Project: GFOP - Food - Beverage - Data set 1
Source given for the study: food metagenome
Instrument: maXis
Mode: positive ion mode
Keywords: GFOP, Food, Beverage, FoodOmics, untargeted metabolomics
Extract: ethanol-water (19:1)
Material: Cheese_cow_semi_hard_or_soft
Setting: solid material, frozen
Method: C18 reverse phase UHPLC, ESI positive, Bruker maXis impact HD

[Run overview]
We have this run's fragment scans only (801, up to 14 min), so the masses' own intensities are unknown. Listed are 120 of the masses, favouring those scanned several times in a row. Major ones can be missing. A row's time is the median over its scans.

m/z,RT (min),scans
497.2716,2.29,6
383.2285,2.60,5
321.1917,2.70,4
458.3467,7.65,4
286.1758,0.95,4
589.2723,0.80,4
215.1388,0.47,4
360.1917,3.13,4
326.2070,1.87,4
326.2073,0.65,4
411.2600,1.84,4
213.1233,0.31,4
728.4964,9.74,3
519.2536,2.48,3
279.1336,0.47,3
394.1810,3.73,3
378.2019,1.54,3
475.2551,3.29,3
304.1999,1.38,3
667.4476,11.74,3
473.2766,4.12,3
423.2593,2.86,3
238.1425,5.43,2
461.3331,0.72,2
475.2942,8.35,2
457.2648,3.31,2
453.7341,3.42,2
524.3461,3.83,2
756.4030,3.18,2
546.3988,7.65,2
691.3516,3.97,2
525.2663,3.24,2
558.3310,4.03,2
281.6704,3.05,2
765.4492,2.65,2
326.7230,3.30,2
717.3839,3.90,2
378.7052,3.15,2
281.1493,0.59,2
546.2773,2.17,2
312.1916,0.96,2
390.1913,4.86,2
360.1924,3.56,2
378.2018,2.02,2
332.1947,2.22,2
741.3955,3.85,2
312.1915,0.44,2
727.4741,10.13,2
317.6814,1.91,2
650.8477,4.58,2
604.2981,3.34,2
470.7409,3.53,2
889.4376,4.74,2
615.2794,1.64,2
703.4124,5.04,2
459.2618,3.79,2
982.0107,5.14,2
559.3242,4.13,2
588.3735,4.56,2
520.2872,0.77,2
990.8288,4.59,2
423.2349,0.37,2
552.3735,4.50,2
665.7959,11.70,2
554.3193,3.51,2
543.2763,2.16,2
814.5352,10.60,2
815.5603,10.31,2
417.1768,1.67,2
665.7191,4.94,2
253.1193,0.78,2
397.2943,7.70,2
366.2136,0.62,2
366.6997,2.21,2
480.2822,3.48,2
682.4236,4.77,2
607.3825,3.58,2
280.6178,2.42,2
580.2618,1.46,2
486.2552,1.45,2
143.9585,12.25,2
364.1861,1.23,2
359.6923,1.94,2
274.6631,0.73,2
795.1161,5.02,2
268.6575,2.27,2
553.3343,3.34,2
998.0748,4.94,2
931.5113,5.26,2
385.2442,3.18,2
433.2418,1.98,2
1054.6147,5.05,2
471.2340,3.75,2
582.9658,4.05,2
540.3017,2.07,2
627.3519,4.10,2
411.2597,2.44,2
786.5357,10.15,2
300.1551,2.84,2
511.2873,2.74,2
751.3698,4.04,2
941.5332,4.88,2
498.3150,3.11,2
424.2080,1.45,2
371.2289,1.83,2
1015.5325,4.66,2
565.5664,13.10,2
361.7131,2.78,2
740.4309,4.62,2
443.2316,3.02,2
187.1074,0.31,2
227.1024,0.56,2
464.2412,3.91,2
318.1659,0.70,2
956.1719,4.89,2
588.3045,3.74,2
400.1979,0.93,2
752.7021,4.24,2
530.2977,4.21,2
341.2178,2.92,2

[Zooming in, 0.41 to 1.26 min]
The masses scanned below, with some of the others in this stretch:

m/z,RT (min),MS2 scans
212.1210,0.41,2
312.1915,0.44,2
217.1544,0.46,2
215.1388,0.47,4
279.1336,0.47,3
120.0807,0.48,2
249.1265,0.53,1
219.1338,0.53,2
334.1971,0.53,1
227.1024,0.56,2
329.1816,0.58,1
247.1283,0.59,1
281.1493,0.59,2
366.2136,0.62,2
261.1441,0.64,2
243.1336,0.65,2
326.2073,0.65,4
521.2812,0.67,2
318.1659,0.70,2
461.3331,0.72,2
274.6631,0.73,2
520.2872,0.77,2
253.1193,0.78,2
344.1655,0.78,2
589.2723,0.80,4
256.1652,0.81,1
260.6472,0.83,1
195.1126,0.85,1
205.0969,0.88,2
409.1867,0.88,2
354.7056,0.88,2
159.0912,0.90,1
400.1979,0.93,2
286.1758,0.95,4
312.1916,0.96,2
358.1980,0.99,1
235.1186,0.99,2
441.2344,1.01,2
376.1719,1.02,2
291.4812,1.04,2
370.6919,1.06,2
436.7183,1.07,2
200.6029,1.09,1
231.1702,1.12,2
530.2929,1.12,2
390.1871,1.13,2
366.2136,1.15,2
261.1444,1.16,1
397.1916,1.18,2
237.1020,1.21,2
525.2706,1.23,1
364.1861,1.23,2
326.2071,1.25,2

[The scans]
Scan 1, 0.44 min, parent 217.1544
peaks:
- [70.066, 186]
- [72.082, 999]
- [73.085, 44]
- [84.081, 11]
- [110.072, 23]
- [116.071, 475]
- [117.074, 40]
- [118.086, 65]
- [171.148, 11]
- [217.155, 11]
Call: Composition C10H21N2O3+; not identified further. This scan alone may not settle the call.

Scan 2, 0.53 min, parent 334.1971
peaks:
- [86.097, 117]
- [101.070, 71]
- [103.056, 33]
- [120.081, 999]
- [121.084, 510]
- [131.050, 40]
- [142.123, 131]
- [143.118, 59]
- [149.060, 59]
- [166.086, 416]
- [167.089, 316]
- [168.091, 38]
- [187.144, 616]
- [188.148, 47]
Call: Ion C14H28N3O6+, likely [M+H]+ of C14H27N3O6; structure open. This scan alone may not settle the call.
Chance of each structure for C14H27N3O6 [M+H]+:
Leu-Thr-Thr, CC(C)CC(N)C(=O)NC(C(=O)NC(C(=O)O)C(C)O)C(C)O 0.12
Ile-Thr-Thr, CCC(C)C(N)C(=O)NC(C(=O)NC(C(=O)O)C(C)O)C(C)O 0.07
none of these 0.81
Peaks:
86.097: C5H12N+
101.070: C4H9N2O+
131.050: C9H7O+
142.123: C8H16NO+ (loss of C6H12N2O5)
143.118: C7H15N2O+ (loss of C7H13NO5)
149.060: C9H9O2+
166.086: C9H12NO2+
187.144: C9H19N2O2+ (loss of C5H9NO4)

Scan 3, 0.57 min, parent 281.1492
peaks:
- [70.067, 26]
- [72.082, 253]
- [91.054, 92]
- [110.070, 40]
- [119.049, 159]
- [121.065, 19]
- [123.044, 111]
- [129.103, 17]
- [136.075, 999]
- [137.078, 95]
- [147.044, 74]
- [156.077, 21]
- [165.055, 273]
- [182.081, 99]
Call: Ion C14H21N2O4+, likely [M+H]+ of C14H20N2O4; structure open. Class: Carboxylic acids and derivatives.
Peaks:
91.054: C7H7+ (loss of C7H14N2O4)
119.049: C8H7O+ (loss of C6H14N2O3)
123.044: C7H7O2+ (loss of C7H14N2O2)
136.075: C8H10NO+ (loss of C6H11NO3)
147.044: C9H7O2+ (loss of C5H14N2O2)
165.055: C9H9O3+ (loss of C5H12N2O)
182.081: C9H12NO3+ (loss of C5H9NO)

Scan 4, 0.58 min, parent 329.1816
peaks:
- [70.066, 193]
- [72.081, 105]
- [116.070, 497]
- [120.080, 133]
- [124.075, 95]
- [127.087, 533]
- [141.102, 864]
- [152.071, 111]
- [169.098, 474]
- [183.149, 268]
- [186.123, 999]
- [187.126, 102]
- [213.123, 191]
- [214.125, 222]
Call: Tentatively Asn-Val-Pro, CC(C)C(NC(=O)C(N)CC(N)=O)C(=O)N1CCCC1C(=O)O or a related isomer (C14H24N4O5, [M+H]+). Class: Carboxylic acids and derivatives.
Chance of each structure for C14H24N4O5 [M+H]+:
Asn-Val-Pro, CC(C)C(NC(=O)C(N)CC(N)=O)C(=O)N1CCCC1C(=O)O 0.41
none of these 0.59
Peaks:
72.081: C4H10N+
116.070: C5H10NO2+
124.075: C7H10NO+
127.087: C6H11N2O+
141.102: C7H13N2O+ (loss of C7H12N2O4)
152.071: C8H10NO2+ (loss of C6H15N3O3)
169.098: C8H13N2O2+ (loss of C6H12N2O3)
183.149: C10H19N2O+ (loss of C4H6N2O4)
186.123: C8H16N3O2+ (loss of C6H9NO3)
213.123: C10H17N2O3+ (loss of C4H8N2O2)

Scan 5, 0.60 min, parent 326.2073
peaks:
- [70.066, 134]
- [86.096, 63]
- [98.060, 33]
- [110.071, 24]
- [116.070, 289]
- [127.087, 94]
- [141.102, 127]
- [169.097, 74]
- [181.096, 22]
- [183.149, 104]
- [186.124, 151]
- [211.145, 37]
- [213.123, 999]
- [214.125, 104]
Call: Tentatively Ile-Pro-Pro, CCC(C)C(N)C(=O)N1CCCC1C(=O)N1CCCC1C(=O)O or a related isomer (C16H27N3O4, [M+H]+). Class: Polypeptides.
Chance of each structure for C16H27N3O4 [M+H]+:
Ile-Pro-Pro, CCC(C)C(N)C(=O)N1CCCC1C(=O)N1CCCC1C(=O)O 0.34
Leu-Pro-Pro, CC(C)CC(N)C(=O)N1CCCC1C(=O)N1CCCC1C(=O)O 0.30
none of these 0.36
Peaks:
86.096: C5H12N+
116.070: C5H10NO2+
127.087: C6H11N2O+ (loss of C10H17NO3)
141.102: C7H13N2O+ (loss of C9H15NO3)
169.097: C8H13N2O2+ (loss of C8H15NO2)
183.149: C10H19N2O+ (loss of C6H9NO3)
186.124: C8H16N3O2+ (loss of C8H12O2)
213.123: C10H17N2O3+ (loss of C6H11NO)

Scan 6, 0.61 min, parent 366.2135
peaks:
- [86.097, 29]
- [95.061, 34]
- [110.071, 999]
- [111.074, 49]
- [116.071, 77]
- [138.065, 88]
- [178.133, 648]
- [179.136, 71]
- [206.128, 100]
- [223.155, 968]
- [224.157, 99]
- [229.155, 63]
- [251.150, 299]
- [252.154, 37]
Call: Tentatively CC(C)CC(NC(=O)C(N)Cc1cnc[nH]1)C(=O)N1CCCC1C(=O)O or a related isomer (C17H27N5O4, [M+H]+).
Chance of each structure for C17H27N5O4 [M+H]+:
CC(C)CC(NC(=O)C(N)Cc1cnc[nH]1)C(=O)N1CCCC1C(=O)O 0.26
CCC(C)C(NC(=O)C(N)Cc1cnc[nH]1)C(=O)N1CCCC1C(=O)O 0.16
none of these 0.58
Peaks:
110.071: C5H8N3+
116.071: C5H10NO2+
138.065: C6H8N3O+
178.133: C10H16N3+ (loss of C7H12N2O4)
206.128: C11H16N3O+ (loss of C6H12N2O3)
223.155: C11H19N4O+ (loss of C6H9NO3)
229.155: C11H21N2O3+ (loss of C6H7N3O)
251.150: C12H19N4O2+ (loss of C5H9NO2)

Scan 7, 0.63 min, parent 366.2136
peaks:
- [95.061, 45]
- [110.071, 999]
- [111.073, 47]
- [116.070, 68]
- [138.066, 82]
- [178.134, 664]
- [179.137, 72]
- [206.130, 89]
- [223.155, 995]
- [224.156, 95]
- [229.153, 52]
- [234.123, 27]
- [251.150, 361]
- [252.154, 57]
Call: Tentatively CC(C)CC(NC(=O)C(N)Cc1cnc[nH]1)C(=O)N1CCCC1C(=O)O or a related isomer (C17H27N5O4, [M+H]+). Class: Carboxylic acids and derivatives.
Chance of each structure for C17H27N5O4 [M+H]+:
CC(C)CC(NC(=O)C(N)Cc1cnc[nH]1)C(=O)N1CCCC1C(=O)O 0.26
CCC(C)C(NC(=O)C(N)Cc1cnc[nH]1)C(=O)N1CCCC1C(=O)O 0.16
none of these 0.58
Peaks:
95.061: C5H7N2+
110.071: C5H8N3+
116.070: C5H10NO2+
138.066: C6H8N3O+
178.134: C10H16N3+ (loss of C7H12N2O4)
223.155: C11H19N4O+ (loss of C6H9NO3)
251.150: C12H19N4O2+ (loss of C5H9NO2)

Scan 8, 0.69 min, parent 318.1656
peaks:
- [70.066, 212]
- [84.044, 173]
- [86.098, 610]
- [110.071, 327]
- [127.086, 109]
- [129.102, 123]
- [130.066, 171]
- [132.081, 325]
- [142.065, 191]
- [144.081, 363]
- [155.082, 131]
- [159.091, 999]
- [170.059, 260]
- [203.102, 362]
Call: Best ion formula, uncertain: C13H24N3O6+. This scan alone may not settle the call.
Peaks:
84.044: C4H6NO+
110.071: C5H8N3+
127.086: C6H11N2O+ (loss of C7H13NO5)
129.102: C6H13N2O+ (loss of C7H11NO5)
132.081: C9H10N+
142.065: C10H8N+
144.081: C10H10N+
155.082: C7H11N2O2+ (loss of C6H13NO4)
159.091: C10H11N2+
203.102: C8H15N2O4+ (loss of C5H9NO2)

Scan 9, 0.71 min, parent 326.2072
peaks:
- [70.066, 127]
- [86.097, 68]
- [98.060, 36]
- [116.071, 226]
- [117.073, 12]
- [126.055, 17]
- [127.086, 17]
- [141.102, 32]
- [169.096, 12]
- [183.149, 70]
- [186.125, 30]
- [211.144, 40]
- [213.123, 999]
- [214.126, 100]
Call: Tentatively Ile-Pro-Pro, CCC(C)C(N)C(=O)N1CCCC1C(=O)N1CCCC1C(=O)O or a related isomer (C16H27N3O4, [M+H]+). Class: Polypeptides.
Chance of each structure for C16H27N3O4 [M+H]+:
Ile-Pro-Pro, CCC(C)C(N)C(=O)N1CCCC1C(=O)N1CCCC1C(=O)O 0.34
Leu-Pro-Pro, CC(C)CC(N)C(=O)N1CCCC1C(=O)N1CCCC1C(=O)O 0.30
none of these 0.36
Peaks:
86.097: C5H12N+
116.071: C5H10NO2+
183.149: C10H19N2O+ (loss of C6H9NO3)
213.123: C10H17N2O3+ (loss of C6H11NO)

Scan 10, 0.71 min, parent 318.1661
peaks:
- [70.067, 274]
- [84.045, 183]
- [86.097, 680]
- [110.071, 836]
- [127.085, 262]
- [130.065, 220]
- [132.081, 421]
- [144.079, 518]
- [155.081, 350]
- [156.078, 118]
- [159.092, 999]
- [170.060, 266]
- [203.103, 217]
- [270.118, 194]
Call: Best ion formula, uncertain: C13H24N3O6+. This scan alone may not settle the call.
Peaks:
84.045: C4H6NO+
110.071: C5H8N3+
127.085: C6H11N2O+ (loss of C7H13NO5)
130.065: C9H8N+
132.081: C9H10N+
155.081: C7H11N2O2+ (loss of C6H13NO4)
159.092: C10H11N2+
170.060: C11H8NO+
203.103: C8H15N2O4+ (loss of C5H9NO2)

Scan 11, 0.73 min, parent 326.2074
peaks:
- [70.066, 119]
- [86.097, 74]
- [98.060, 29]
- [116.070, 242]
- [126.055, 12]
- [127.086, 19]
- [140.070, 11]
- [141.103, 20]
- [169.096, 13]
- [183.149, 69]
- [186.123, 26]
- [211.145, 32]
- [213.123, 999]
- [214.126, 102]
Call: Tentatively Ile-Pro-Pro, CCC(C)C(N)C(=O)N1CCCC1C(=O)N1CCCC1C(=O)O or a related isomer (C16H27N3O4, [M+H]+). Class: Polypeptides.
Chance of each structure for C16H27N3O4 [M+H]+:
Ile-Pro-Pro, CCC(C)C(N)C(=O)N1CCCC1C(=O)N1CCCC1C(=O)O 0.34
Leu-Pro-Pro, CC(C)CC(N)C(=O)N1CCCC1C(=O)N1CCCC1C(=O)O 0.30
none of these 0.36
Peaks:
86.097: C5H12N+
116.070: C5H10NO2+
183.149: C10H19N2O+ (loss of C6H9NO3)
213.123: C10H17N2O3+ (loss of C6H11NO)

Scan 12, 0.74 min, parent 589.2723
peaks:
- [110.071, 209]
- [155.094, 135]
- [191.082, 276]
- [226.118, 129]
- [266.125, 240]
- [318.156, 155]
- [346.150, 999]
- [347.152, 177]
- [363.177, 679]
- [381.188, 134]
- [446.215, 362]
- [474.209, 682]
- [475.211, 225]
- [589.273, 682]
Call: Ion C26H37N8O8+, likely [M+H]+ of C26H36N8O8; structure open.
Chance of each structure for C26H36N8O8 [M+H]+:
NC(=O)CCC(NC(=O)C(Cc1cnc[nH]1)NC(=O)C1CCCN1C(=O)C1CCC(=O)N1)C(=O)N1CCCC1C(=O)O (in silico) 0.14
none of these 0.86
Peaks:
110.071: C5H8N3+
191.082: C10H11N2O2+
226.118: C10H16N3O3+
266.125: C11H16N5O3+
318.156: C15H20N5O3+
363.177: C16H23N6O4+
381.188: C16H25N6O5+
446.215: C20H28N7O5+ (loss of C6H9NO3)
474.209: C21H28N7O6+ (loss of C5H9NO2)
589.273: C26H37N8O8+ precursor

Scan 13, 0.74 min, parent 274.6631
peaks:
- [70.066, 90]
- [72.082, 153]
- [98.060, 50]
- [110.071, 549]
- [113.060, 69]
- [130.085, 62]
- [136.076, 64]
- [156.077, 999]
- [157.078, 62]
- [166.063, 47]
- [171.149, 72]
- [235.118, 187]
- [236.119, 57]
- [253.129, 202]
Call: Formula: undetermined. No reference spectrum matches.

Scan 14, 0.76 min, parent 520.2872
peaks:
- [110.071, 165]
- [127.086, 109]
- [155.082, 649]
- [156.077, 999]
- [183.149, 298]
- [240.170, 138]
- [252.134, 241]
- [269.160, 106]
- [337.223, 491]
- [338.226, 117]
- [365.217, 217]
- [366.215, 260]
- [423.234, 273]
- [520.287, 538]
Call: Small ions: 156.077 C6H10N3O2+, 155.082 C7H11N2O2+, 127.086 C6H11N2O+, 110.071 C5H8N3+. Often a marker: 110.071 (histidine immonium); isomers are possible. Formula: undetermined. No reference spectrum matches.

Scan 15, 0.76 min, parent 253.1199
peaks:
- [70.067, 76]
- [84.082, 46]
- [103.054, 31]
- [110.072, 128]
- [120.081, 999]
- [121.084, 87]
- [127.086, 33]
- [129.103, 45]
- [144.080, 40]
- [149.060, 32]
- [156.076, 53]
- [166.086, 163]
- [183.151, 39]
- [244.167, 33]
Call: Small ions: 166.086 C9H12NO2+. Formula: undetermined. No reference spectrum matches.

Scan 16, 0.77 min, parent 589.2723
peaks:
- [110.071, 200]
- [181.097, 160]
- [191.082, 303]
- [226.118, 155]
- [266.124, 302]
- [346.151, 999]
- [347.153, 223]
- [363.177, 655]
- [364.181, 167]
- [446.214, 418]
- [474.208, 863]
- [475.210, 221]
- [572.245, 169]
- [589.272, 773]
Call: Ion C26H37N8O8+, likely [M+H]+ of C26H36N8O8; structure open.
Chance of each structure for C26H36N8O8 [M+H]+:
NC(=O)CCC(NC(=O)C(Cc1cnc[nH]1)NC(=O)C1CCCN1C(=O)C1CCC(=O)N1)C(=O)N1CCCC1C(=O)O (in silico) 0.14
none of these 0.86
Peaks:
110.071: C5H8N3+
181.097: C9H13N2O2+
191.082: C10H11N2O2+
226.118: C10H16N3O3+
266.124: C11H16N5O3+
346.151: C16H20N5O4+
446.214: C20H28N7O5+ (loss of C6H9NO3)
474.208: C21H28N7O6+ (loss of C5H9NO2)
572.245: C26H34N7O8+ (loss of NH3)
589.272: C26H37N8O8+ precursor

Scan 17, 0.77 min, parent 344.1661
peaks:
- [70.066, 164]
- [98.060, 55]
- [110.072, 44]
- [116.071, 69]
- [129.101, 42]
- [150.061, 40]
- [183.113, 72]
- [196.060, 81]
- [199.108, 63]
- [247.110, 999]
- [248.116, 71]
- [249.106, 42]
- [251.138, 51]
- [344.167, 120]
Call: Small ions: 116.071 C5H10NO2+, 98.060 C5H8NO+. Formula: undetermined. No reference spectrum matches.

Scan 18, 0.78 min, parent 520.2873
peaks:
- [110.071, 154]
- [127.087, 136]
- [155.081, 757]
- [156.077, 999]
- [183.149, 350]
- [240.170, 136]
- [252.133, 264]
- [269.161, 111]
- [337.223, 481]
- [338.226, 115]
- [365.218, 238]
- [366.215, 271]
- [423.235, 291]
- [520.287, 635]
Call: Small ions: 156.077 C6H10N3O2+, 155.081 C7H11N2O2+, 127.087 C6H11N2O+, 110.071 C5H8N3+. Often a marker: 110.071 (histidine immonium); isomers are possible. Formula: undetermined. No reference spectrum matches.

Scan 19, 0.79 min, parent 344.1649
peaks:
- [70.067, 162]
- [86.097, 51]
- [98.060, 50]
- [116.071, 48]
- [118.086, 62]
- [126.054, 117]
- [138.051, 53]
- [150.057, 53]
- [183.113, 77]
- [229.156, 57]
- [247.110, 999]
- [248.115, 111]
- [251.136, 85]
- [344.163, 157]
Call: Small ions: 118.086 C5H12NO2+, 98.060 C5H8NO+, 86.097 C5H12N+. Formula: undetermined. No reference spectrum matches.

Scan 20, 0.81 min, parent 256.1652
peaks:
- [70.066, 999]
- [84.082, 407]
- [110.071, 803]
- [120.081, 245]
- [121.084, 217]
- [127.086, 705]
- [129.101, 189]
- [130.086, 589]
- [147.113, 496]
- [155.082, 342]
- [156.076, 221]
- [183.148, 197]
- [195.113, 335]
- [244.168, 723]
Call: Composition C12H22N3O3+; not identified further. This ion alone may not settle the call.
Peaks:
110.071: C5H8N3+ (loss of C7H14O3)
127.086: C6H11N2O+ (loss of C6H11NO2)
129.101: C6H13N2O+ (loss of C6H9NO2)
130.086: C6H12NO2+ (loss of C6H10N2O)
147.113: C6H15N2O2+ (loss of C6H7NO)
156.076: C6H10N3O2+ (loss of C6H12O)
183.148: C10H19N2O+ (loss of C2H3NO2)
195.113: C10H15N2O2+ (loss of C2H7NO)

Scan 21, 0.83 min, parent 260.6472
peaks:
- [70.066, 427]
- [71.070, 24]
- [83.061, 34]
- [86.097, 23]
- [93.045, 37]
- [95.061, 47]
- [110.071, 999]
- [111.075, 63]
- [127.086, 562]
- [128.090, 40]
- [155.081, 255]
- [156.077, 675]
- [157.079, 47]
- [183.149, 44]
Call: Formula: undetermined. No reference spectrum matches.

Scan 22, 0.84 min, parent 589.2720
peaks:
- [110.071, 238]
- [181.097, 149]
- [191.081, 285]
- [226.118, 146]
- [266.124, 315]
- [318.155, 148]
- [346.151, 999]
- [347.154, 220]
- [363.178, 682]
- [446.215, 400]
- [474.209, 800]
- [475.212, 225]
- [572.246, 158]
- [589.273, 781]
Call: Ion C26H37N8O8+, likely [M+H]+ of C26H36N8O8; structure open.
Chance of each structure for C26H36N8O8 [M+H]+:
NC(=O)CCC(NC(=O)C(Cc1cnc[nH]1)NC(=O)C1CCCN1C(=O)C1CCC(=O)N1)C(=O)N1CCCC1C(=O)O (in silico) 0.14
none of these 0.86
Peaks:
110.071: C5H8N3+
181.097: C9H13N2O2+
191.081: C10H11N2O2+
226.118: C10H16N3O3+
266.124: C11H16N5O3+
346.151: C16H20N5O4+
363.178: C16H23N6O4+
446.215: C20H28N7O5+ (loss of C6H9NO3)
474.209: C21H28N7O6+ (loss of C5H9NO2)
572.246: C26H34N7O8+ (loss of NH3)
589.273: C26H37N8O8+ precursor

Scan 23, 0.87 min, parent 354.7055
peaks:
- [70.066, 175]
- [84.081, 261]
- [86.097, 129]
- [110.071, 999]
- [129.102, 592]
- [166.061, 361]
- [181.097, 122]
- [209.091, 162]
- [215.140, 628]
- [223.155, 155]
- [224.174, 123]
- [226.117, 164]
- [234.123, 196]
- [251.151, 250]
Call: Small ions: 129.102 C6H13N2O+, 110.071 C5H8N3+, 84.081 C5H10N+. Often a marker: 110.071 (histidine immonium), 84.081 (lysine or pipecolate immonium); isomers are possible. Formula: undetermined. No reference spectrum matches.

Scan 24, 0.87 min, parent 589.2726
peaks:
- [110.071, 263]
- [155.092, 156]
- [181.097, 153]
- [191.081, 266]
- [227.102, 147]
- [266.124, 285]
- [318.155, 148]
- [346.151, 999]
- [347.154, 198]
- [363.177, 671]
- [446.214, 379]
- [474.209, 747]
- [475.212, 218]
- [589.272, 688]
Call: Ion C26H37N8O8+, likely [M+H]+ of C26H36N8O8; structure open.
Chance of each structure for C26H36N8O8 [M+H]+:
NC(=O)CCC(NC(=O)C(Cc1cnc[nH]1)NC(=O)C1CCCN1C(=O)C1CCC(=O)N1)C(=O)N1CCCC1C(=O)O (in silico) 0.14
none of these 0.86
Peaks:
110.071: C5H8N3+
155.092: C6H11N4O+
181.097: C9H13N2O2+
191.081: C10H11N2O2+
227.102: C10H15N2O4+
266.124: C11H16N5O3+
346.151: C16H20N5O4+
446.214: C20H28N7O5+ (loss of C6H9NO3)
474.209: C21H28N7O6+ (loss of C5H9NO2)
589.272: C26H37N8O8+ precursor

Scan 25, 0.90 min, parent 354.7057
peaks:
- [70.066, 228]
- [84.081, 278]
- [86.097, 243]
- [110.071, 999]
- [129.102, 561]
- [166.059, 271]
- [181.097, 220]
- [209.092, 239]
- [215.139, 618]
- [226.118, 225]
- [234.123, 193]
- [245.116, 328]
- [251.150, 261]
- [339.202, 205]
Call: Small ions: 129.102 C6H13N2O+, 110.071 C5H8N3+, 86.097 C5H12N+. Often a marker: 110.071 (histidine immonium), 86.097 (leucine or isoleucine immonium); isomers are possible. Formula: undetermined. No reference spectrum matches.

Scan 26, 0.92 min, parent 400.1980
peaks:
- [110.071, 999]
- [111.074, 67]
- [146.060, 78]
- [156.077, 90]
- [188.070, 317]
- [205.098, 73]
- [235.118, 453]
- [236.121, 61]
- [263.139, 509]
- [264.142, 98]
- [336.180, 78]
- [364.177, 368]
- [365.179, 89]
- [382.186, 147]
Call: [M+H]+ of C20H25N5O4; probably NC(Cc1cnc[nH]1)C(=O)N1CCCC1C(=O)NC(Cc1ccccc1)C(=O)O or a near isomer.
Peaks:
110.071: C5H8N3+
146.060: C9H8NO+
156.077: C6H10N3O2+
188.070: C11H10NO2+
205.098: C11H13N2O2+ (loss of C9H13N3O2)
235.118: C11H15N4O2+ (loss of C9H11NO2)
263.139: C14H19N2O3+ (loss of C6H7N3O)
336.180: C19H22N5O+ (loss of CH2O2 + H2O)
364.177: C20H22N5O2+ (loss of 2 H2O)
382.186: C20H24N5O3+ (loss of H2O)

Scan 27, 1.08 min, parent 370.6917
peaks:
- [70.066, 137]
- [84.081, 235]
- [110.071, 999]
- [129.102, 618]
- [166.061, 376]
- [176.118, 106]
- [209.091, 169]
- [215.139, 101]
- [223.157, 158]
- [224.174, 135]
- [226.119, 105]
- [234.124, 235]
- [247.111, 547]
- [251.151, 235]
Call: Small ions: 129.102 C6H13N2O+, 110.071 C5H8N3+, 84.081 C5H10N+. Often a marker: 110.071 (histidine immonium), 84.081 (lysine or pipecolate immonium); isomers are possible. Formula: undetermined. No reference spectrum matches.

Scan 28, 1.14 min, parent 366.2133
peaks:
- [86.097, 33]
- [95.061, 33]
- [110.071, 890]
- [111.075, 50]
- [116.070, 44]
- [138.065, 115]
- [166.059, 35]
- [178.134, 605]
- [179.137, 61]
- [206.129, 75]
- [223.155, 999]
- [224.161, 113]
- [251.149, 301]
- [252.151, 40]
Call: Tentatively CC(C)CC(NC(=O)C(N)Cc1cnc[nH]1)C(=O)N1CCCC1C(=O)O or a related isomer (C17H27N5O4, [M+H]+). Class: Carboxylic acids and derivatives.
Chance of each structure for C17H27N5O4 [M+H]+:
CC(C)CC(NC(=O)C(N)Cc1cnc[nH]1)C(=O)N1CCCC1C(=O)O 0.26
CCC(C)C(NC(=O)C(N)Cc1cnc[nH]1)C(=O)N1CCCC1C(=O)O 0.16
none of these 0.58
Peaks:
110.071: C5H8N3+
116.070: C5H10NO2+
178.134: C10H16N3+ (loss of C7H12N2O4)
206.129: C11H16N3O+ (loss of C6H12N2O3)
223.155: C11H19N4O+ (loss of C6H9NO3)
251.149: C12H19N4O2+ (loss of C5H9NO2)

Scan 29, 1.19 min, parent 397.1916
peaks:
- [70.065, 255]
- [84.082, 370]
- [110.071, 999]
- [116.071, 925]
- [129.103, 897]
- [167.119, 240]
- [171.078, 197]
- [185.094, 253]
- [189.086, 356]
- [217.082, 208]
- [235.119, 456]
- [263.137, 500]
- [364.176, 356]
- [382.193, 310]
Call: Small ions: 129.103 C6H13N2O+, 116.071 C5H10NO2+, 110.071 C5H8N3+, 70.065 C4H8N+. Often a marker: 110.071 (histidine immonium), 70.065 (proline immonium); isomers are possible. Formula: undetermined. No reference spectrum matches.

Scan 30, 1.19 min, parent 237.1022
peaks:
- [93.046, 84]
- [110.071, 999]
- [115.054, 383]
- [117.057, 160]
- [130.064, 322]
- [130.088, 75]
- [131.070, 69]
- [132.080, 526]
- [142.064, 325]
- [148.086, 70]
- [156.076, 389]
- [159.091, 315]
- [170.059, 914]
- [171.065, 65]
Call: Small ions: 142.064 C10H8N+, 115.054 C9H7+. Formula: undetermined. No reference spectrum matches.

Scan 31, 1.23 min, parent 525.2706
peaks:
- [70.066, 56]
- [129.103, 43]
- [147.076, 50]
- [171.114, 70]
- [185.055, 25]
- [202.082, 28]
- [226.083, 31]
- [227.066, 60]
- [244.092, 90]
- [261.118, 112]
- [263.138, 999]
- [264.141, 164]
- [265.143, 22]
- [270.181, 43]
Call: Best ion formula, uncertain: C28H37N4O6+.
Peaks:
129.103: C6H13N2O+
147.076: C5H11N2O3+
171.114: C8H15N2O2+
227.066: C9H11N2O5+
244.092: C9H14N3O5+
261.118: C9H17N4O5+
263.138: C14H19N2O3+
270.181: C13H24N3O3+

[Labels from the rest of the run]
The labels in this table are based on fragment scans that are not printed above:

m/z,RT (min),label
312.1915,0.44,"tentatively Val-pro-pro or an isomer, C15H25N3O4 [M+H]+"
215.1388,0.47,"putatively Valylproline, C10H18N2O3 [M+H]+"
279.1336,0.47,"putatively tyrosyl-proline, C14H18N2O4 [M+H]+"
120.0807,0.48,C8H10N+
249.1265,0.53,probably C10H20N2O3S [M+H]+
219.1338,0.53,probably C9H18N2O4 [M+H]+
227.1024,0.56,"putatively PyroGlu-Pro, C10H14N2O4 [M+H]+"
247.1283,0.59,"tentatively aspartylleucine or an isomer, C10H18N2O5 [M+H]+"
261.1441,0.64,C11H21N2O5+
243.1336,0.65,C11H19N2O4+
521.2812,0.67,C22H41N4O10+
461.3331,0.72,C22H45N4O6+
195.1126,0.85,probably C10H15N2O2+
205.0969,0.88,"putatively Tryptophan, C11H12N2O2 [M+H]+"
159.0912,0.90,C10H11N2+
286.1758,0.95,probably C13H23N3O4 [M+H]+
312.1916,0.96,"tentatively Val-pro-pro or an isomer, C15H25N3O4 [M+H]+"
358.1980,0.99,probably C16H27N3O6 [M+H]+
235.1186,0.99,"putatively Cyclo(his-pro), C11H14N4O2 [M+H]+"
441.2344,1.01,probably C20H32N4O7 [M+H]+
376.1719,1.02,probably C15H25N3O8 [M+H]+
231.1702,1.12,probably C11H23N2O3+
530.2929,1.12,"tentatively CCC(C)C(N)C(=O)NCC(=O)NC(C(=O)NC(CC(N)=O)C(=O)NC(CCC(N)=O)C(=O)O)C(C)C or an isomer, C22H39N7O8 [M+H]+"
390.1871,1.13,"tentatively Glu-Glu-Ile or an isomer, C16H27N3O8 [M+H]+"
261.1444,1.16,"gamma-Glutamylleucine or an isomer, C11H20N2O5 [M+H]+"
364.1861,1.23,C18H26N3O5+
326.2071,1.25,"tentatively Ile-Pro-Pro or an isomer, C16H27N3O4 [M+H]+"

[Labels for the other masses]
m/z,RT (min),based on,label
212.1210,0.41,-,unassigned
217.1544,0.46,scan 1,probably C10H21N2O3+
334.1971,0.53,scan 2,probably C14H27N3O6 [M+H]+
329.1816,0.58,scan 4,"tentatively Asn-Val-Pro or an isomer, C14H24N4O5 [M+H]+"
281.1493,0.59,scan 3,probably C14H20N2O4 [M+H]+
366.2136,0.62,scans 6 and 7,"tentatively CC(C)CC(NC(=O)C(N)Cc1cnc[nH]1)C(=O)N1CCCC1C(=O)O or an isomer, C17H27N5O4 [M+H]+"
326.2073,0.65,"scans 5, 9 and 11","tentatively Ile-Pro-Pro or an isomer, C16H27N3O4 [M+H]+"
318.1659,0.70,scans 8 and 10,tentatively C13H24N3O6+
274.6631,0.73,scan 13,unassigned
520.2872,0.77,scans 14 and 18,unassigned
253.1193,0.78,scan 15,unassigned
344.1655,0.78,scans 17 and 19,unassigned
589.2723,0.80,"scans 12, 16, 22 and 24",probably C26H36N8O8 [M+H]+
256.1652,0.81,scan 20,probably C12H22N3O3+
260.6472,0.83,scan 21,unassigned
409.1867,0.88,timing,probably [2M+H]+ of the molecule that gives 205.0969 (putatively Tryptophan)
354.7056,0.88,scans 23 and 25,unassigned
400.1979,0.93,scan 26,"likely NC(Cc1cnc[nH]1)C(=O)N1CCCC1C(=O)NC(Cc1ccccc1)C(=O)O or an isomer, C20H25N5O4 [M+H]+"
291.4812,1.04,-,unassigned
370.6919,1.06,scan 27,unassigned
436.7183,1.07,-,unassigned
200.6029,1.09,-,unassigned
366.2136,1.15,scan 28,"tentatively CC(C)CC(NC(=O)C(N)Cc1cnc[nH]1)C(=O)N1CCCC1C(=O)O or an isomer, C17H27N5O4 [M+H]+"
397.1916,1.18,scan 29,unassigned
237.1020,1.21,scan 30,unassigned
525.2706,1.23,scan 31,tentatively C28H37N4O6+

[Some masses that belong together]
- At 0.88 min, 2 masses probably come from one molecule, putatively Tryptophan (C11H12N2O2): 205.0969 [M+H]+ and 409.1867 [2M+H]+.